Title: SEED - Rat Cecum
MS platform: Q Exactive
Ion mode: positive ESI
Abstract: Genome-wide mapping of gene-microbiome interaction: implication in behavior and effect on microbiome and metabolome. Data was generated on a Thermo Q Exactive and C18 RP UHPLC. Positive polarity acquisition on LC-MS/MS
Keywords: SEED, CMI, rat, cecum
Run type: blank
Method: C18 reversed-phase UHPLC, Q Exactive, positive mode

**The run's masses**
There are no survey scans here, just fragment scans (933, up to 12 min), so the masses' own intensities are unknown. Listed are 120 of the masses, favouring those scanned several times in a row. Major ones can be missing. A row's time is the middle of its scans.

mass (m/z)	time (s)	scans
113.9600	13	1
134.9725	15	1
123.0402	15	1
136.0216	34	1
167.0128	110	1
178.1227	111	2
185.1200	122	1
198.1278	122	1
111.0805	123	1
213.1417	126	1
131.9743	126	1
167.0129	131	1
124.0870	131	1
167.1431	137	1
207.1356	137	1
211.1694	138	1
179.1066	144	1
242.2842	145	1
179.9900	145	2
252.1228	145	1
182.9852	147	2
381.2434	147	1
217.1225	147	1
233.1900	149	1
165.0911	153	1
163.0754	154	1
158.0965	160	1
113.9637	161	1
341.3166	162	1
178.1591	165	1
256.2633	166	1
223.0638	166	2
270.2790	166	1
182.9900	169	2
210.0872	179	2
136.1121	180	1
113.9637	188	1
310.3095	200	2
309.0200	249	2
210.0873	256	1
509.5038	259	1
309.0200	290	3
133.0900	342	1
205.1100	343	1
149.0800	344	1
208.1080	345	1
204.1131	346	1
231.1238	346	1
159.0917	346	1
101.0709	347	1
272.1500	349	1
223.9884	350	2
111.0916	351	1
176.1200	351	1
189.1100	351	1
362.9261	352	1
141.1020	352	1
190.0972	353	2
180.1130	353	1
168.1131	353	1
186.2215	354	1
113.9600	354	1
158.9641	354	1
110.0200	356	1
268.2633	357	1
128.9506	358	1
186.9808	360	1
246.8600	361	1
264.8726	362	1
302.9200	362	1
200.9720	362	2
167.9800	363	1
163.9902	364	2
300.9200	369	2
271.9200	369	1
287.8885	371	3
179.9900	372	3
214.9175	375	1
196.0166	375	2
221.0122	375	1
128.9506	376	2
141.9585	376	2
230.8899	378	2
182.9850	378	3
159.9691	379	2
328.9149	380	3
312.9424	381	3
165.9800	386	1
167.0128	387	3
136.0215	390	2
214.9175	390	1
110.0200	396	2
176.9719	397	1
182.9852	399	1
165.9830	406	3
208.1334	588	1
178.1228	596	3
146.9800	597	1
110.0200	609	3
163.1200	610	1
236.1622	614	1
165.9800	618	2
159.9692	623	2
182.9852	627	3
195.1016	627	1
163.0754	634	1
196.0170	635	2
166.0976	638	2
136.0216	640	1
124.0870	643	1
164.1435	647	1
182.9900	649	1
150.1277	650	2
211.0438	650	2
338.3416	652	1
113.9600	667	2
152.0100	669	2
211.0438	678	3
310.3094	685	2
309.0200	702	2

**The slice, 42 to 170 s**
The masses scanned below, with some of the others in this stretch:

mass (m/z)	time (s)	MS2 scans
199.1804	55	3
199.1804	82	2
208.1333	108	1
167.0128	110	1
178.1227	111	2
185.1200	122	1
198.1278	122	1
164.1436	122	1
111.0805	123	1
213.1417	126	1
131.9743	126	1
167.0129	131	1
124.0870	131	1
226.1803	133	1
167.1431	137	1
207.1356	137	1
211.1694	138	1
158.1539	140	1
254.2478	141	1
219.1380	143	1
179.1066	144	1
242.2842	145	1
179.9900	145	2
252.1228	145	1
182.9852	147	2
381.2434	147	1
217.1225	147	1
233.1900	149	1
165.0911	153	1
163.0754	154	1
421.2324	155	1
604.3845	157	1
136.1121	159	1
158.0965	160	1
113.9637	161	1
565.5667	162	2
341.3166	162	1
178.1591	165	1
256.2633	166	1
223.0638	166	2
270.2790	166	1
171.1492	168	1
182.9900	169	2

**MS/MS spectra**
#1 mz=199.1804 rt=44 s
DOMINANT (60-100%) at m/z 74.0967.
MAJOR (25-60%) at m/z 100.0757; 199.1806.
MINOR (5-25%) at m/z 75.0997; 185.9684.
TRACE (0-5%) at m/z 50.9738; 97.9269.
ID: C11H23N2O+; most likely C11H22N2O as [M+H]+. No structure assigned. (p = 0.94). Class: Organic carbonic acids and derivatives.
Possible structures for C11H22N2O [M+H]+ (probability): 3-cyclohexyl-1,1-diethylurea, CCN(CC)C(=O)NC1CCCCC1: 0.20 | other: 0.80
Annotated peaks: m/z 74.0967 C4H12N+ | m/z 100.0757 C5H10NO+ | m/z 199.1806 C11H23N2O+ precursor

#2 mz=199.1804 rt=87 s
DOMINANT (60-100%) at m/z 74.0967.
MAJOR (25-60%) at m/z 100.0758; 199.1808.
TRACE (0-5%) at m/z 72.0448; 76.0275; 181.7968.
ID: C11H23N2O+; most likely C11H22N2O as [M+H]+. No structure assigned. (p = 0.95).
Possible structures for C11H22N2O [M+H]+ (probability): 3-cyclohexyl-1,1-diethylurea, CCN(CC)C(=O)NC1CCCCC1: 0.20 | other: 0.80
Annotated peaks: m/z 72.0448 C3H6NO+ | m/z 74.0967 C4H12N+ | m/z 100.0758 C5H10NO+ | m/z 199.1808 C11H23N2O+ precursor

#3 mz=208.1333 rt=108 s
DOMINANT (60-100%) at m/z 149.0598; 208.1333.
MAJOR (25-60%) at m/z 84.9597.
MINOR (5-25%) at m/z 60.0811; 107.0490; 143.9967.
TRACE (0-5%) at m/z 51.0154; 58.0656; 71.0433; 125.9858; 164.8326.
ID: Ion formula C12H18NO2+; adduct and structure open. (p = 1.00).
Annotated peaks: m/z 58.0656 C3H8N+ | m/z 60.0811 C3H10N+ | m/z 107.0490 C7H7O+ | m/z 149.0598 C9H9O2+ | m/z 208.1333 C12H18NO2+ precursor

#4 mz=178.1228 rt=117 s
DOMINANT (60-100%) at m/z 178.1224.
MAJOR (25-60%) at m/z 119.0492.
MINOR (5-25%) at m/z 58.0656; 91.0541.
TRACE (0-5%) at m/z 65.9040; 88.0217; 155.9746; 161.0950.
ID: Ion formula C11H16NO+; adduct and structure open. (p = 1.00).
Possible structures for C11H16NO [M]+ (probability): (3-formylphenyl)methyl-trimethylazanium, C[N+](C)(C)Cc1cccc(C=O)c1: 0.18 | (2-formylphenyl)methyl-trimethylazanium, C[N+](C)(C)Cc1ccccc1C=O: 0.18 | trimethyl(phenacyl)azanium, C[N+](C)(C)CC(=O)c1ccccc1: 0.16 | (4-formylphenyl)methyl-trimethylazanium, C[N+](C)(C)Cc1ccc(C=O)cc1: 0.04 | other: 0.44
Annotated peaks: m/z 58.0656 C3H8N+ | m/z 91.0541 C7H7+ | m/z 119.0492 C8H7O+ | m/z 178.1224 C11H16NO+ precursor

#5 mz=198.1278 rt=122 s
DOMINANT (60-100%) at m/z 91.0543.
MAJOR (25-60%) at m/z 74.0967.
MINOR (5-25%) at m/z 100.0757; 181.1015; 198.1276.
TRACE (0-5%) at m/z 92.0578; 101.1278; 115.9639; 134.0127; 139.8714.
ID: Ion formula C14H16N+; adduct and structure open. (p = 1.00). Class: Benzene and substituted derivatives.
Annotated peaks: m/z 91.0543 C7H7+ | m/z 181.1015 C14H13+ | m/z 198.1276 C14H16N+ precursor

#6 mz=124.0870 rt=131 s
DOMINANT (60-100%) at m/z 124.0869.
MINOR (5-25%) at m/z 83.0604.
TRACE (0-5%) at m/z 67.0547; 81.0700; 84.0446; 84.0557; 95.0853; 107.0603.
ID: Ion formula C6H10N3+; adduct and structure open. (p = 1.00). Class: Diazines.
Annotated peaks: m/z 67.0547 C5H7+ | m/z 83.0604 C4H7N2+ | m/z 84.0557 C3H6N3+ | m/z 107.0603 C6H7N2+ | m/z 124.0869 C6H10N3+ precursor

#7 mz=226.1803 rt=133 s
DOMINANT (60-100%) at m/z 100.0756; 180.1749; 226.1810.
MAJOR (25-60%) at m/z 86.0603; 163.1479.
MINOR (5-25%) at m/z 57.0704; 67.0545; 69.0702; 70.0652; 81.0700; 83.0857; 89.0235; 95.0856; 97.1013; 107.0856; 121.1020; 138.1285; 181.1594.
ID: C13H24NO2+; most likely C13H23NO2 as [M+H]+. No structure assigned. (p = 0.73).
Annotated peaks: m/z 57.0704 C4H9+ | m/z 67.0545 C5H7+ | m/z 69.0702 C5H9+ | m/z 70.0652 C4H8N+ | m/z 81.0700 C6H9+ | m/z 83.0857 C6H11+ | m/z 86.0603 C4H8NO+ | m/z 95.0856 C7H11+ | m/z 97.1013 C7H13+ | m/z 100.0756 C5H10NO+ | m/z 107.0856 C8H11+ | m/z 121.1020 C9H13+ | m/z 138.1285 C9H16N+ | m/z 163.1479 C12H19+ | m/z 180.1749 C12H22N+ | m/z 181.1594 C12H21O+ | m/z 226.1810 C13H24NO2+ precursor

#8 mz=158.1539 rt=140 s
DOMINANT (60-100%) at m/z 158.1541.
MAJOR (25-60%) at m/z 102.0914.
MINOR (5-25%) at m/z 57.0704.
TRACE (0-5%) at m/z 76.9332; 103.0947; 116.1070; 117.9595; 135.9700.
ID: C9H20NO+; most likely C9H19NO as [M+H]+. No structure assigned. (p = 0.98).
Annotated peaks: m/z 57.0704 C4H9+ | m/z 102.0914 C5H12NO+ | m/z 158.1541 C9H20NO+ precursor

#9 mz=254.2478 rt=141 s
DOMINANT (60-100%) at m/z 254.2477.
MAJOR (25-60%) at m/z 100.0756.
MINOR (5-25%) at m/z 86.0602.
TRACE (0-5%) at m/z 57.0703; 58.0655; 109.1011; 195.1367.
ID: Ion formula C16H32NO+; adduct and structure open. (p = 0.99).
Annotated peaks: m/z 57.0703 C4H9+ | m/z 58.0655 C3H8N+ | m/z 86.0602 C4H8NO+ | m/z 100.0756 C5H10NO+ | m/z 254.2477 C16H32NO+ precursor

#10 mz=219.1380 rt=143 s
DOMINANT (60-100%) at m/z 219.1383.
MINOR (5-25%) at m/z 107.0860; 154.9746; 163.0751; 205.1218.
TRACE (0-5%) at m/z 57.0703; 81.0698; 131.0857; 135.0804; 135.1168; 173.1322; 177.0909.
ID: Ion formula C14H19O2+; adduct and structure open. (p = 0.99).
Annotated peaks: m/z 57.0703 C4H9+ | m/z 81.0698 C6H9+ | m/z 107.0860 C8H11+ | m/z 131.0857 C10H11+ | m/z 135.0804 C9H11O+ | m/z 135.1168 C10H15+ | m/z 163.0751 C10H11O2+ | m/z 173.1322 C13H17+ | m/z 177.0909 C11H13O2+ | m/z 205.1218 C13H17O2+ | m/z 219.1383 C14H19O2+ precursor

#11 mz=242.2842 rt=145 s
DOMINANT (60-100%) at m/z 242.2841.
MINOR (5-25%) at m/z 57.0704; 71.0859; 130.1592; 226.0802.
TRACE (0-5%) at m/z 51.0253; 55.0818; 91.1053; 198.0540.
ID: Ion formula C16H36N+; adduct and structure open. (p = 1.00). Class: Organonitrogen compounds.
Annotated peaks: m/z 57.0704 C4H9+ | m/z 71.0859 C5H11+ | m/z 130.1592 C8H20N+ | m/z 242.2841 C16H36N+ precursor

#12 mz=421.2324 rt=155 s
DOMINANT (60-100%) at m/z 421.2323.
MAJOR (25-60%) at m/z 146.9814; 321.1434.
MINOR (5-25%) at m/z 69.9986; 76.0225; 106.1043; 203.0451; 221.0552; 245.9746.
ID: C18H39NaO7P+; most likely C18H39O7P as [M+Na]+. No structure assigned. (p = 0.98).
Annotated peaks: m/z 146.9814 C2H5NaO4P+ | m/z 203.0451 C6H13NaO4P+ | m/z 221.0552 C6H15NaO5P+ | m/z 321.1434 C12H27NaO6P+ | m/z 421.2323 C18H39NaO7P+ precursor

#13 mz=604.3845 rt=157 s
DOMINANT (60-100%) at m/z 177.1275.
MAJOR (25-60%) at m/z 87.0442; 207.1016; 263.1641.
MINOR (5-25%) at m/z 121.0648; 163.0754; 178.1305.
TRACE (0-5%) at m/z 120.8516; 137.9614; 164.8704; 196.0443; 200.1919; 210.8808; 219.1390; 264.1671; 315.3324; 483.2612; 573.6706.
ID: [M+NH4]+ of C34H50O8: Cc1cc(CCC(=O)OCCOCCOCCOC(=O)CCc2cc(C)c(O)c(C(C)(C)C)c2)cc(C(C)(C)C)c1O, or an isomer much like it. (p = 0.94). Class: Benzene and substituted derivatives.
Possible structures for C34H50O8 [M+NH4]+ (probability): Cc1cc(CCC(=O)OCCOCCOCCOC(=O)CCc2cc(C)c(O)c(C(C)(C)C)c2)cc(C(C)(C)C)c1O: 0.42 | other: 0.58
Annotated peaks: m/z 87.0442 C4H7O2+ | m/z 121.0648 C8H9O+ | m/z 163.0754 C10H11O2+ | m/z 177.1275 C12H17O+ | m/z 207.1016 C12H15O3+ | m/z 263.1641 C16H23O3+

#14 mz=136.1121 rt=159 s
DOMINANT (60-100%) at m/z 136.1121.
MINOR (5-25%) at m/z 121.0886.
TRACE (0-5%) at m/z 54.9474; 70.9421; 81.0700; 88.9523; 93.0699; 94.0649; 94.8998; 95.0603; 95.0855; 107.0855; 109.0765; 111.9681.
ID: Ion formula C9H14N+; adduct and structure open. (p = 0.97).
Annotated peaks: m/z 81.0700 C6H9+ | m/z 93.0699 C7H9+ | m/z 94.0649 C6H8N+ | m/z 95.0855 C7H11+ | m/z 107.0855 C8H11+ | m/z 121.0886 C8H11N+• | m/z 136.1121 C9H14N+ precursor

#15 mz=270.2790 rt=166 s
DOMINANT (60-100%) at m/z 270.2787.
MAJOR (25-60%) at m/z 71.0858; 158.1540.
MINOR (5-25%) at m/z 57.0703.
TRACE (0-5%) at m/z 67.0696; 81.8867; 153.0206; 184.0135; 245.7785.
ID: C17H36NO+; most likely C17H35NO as [M+H]+. No structure assigned. (p = 0.97).
Possible structures for C17H35NO [M+H]+ (probability): N,N-bis(2-ethylhexyl)formamide, CCCCC(CC)CN(C=O)CC(CC)CCCC: 0.15 | N,N-dioctylformamide, CCCCCCCCN(C=O)CCCCCCCC: 0.06 | N-octylnonanamide, CCCCCCCCNC(=O)CCCCCCCC: 0.04 | other: 0.75
Annotated peaks: m/z 57.0703 C4H9+ | m/z 71.0858 C5H11+ | m/z 158.1540 C9H20NO+ | m/z 270.2787 C17H36NO+ precursor

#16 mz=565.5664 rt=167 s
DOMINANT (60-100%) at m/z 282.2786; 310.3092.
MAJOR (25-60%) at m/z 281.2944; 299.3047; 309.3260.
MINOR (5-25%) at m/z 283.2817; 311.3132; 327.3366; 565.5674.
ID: C36H73N2O2+; most likely C36H72N2O2 as [M+H]+. No structure assigned. (p = 0.99). Class: Fatty Acyls.
Possible structures for C36H72N2O2 [M+H]+ (probability): N-[2-(hexadecanoylamino)ethyl]octadecanamide, CCCCCCCCCCCCCCCCCC(=O)NCCNC(=O)CCCCCCCCCCCCCCC: 0.56 | other: 0.44
Annotated peaks: m/z 281.2944 C18H37N2+ | m/z 282.2786 C18H36NO+ | m/z 299.3047 C18H39N2O+ | m/z 309.3260 C20H41N2+ | m/z 310.3092 C20H40NO+ | m/z 327.3366 C20H43N2O+ | m/z 565.5674 C36H73N2O2+ precursor

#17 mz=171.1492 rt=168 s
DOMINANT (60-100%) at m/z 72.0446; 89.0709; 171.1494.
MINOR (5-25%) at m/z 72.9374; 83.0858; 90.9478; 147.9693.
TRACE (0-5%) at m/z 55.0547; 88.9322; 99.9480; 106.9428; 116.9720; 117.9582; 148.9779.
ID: C9H19N2O+; most likely C9H18N2O as [M+H]+. No structure assigned. (p = 0.98).
Possible structures for C9H18N2O [M+H]+ (probability): 3-Cyclohexyl-1,1-dimethylurea, CN(C)C(=O)NC1CCCCC1: 0.46 | other: 0.54
Annotated peaks: m/z 72.0446 C3H6NO+ | m/z 83.0858 C6H11+ | m/z 89.0709 C3H9N2O+ | m/z 171.1494 C9H19N2O+ precursor

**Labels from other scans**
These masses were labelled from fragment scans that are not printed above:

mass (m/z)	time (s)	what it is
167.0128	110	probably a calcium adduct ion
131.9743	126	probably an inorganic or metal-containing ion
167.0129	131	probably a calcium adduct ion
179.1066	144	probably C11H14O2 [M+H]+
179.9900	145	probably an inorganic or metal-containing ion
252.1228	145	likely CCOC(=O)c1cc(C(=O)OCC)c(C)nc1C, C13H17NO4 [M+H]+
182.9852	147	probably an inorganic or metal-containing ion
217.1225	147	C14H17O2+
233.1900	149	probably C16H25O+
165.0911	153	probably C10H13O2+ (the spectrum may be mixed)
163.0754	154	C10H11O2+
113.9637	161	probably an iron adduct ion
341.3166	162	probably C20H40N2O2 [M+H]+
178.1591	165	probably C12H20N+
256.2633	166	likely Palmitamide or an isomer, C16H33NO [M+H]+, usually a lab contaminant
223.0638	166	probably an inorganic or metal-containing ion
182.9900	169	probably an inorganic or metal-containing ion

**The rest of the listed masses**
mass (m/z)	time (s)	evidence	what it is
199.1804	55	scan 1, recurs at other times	probably C11H22N2O [M+H]+ (perhaps background, or a peak's tail)
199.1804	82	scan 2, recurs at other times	probably C11H22N2O [M+H]+ (perhaps background, or a peak's tail)
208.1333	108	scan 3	C12H18NO2+
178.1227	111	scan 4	C11H16NO+
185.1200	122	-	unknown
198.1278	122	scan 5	C14H16N+
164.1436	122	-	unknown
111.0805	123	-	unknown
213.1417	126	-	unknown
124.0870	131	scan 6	C6H10N3+
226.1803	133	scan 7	probably C13H23NO2 [M+H]+
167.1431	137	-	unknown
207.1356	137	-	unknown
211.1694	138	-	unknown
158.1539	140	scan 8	probably C9H19NO [M+H]+
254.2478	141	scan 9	C16H32NO+
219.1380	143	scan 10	C14H19O2+
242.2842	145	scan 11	C16H36N+
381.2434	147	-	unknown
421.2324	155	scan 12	probably C18H39O7P [M+Na]+
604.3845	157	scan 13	Cc1cc(CCC(=O)OCCOCCOCCOC(=O)CCc2cc(C)c(O)c(C(C)(C)C)c2)cc(C(C)(C)C)c1O or an isomer, C34H50O8 [M+NH4]+, usually a lab contaminant
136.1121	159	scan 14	C9H14N+
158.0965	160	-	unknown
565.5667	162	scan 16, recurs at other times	probably C36H72N2O2 [M+H]+ (perhaps background, or a peak's tail)
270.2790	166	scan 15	probably C17H35NO [M+H]+
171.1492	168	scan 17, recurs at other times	probably C9H18N2O [M+H]+ (perhaps background, or a peak's tail)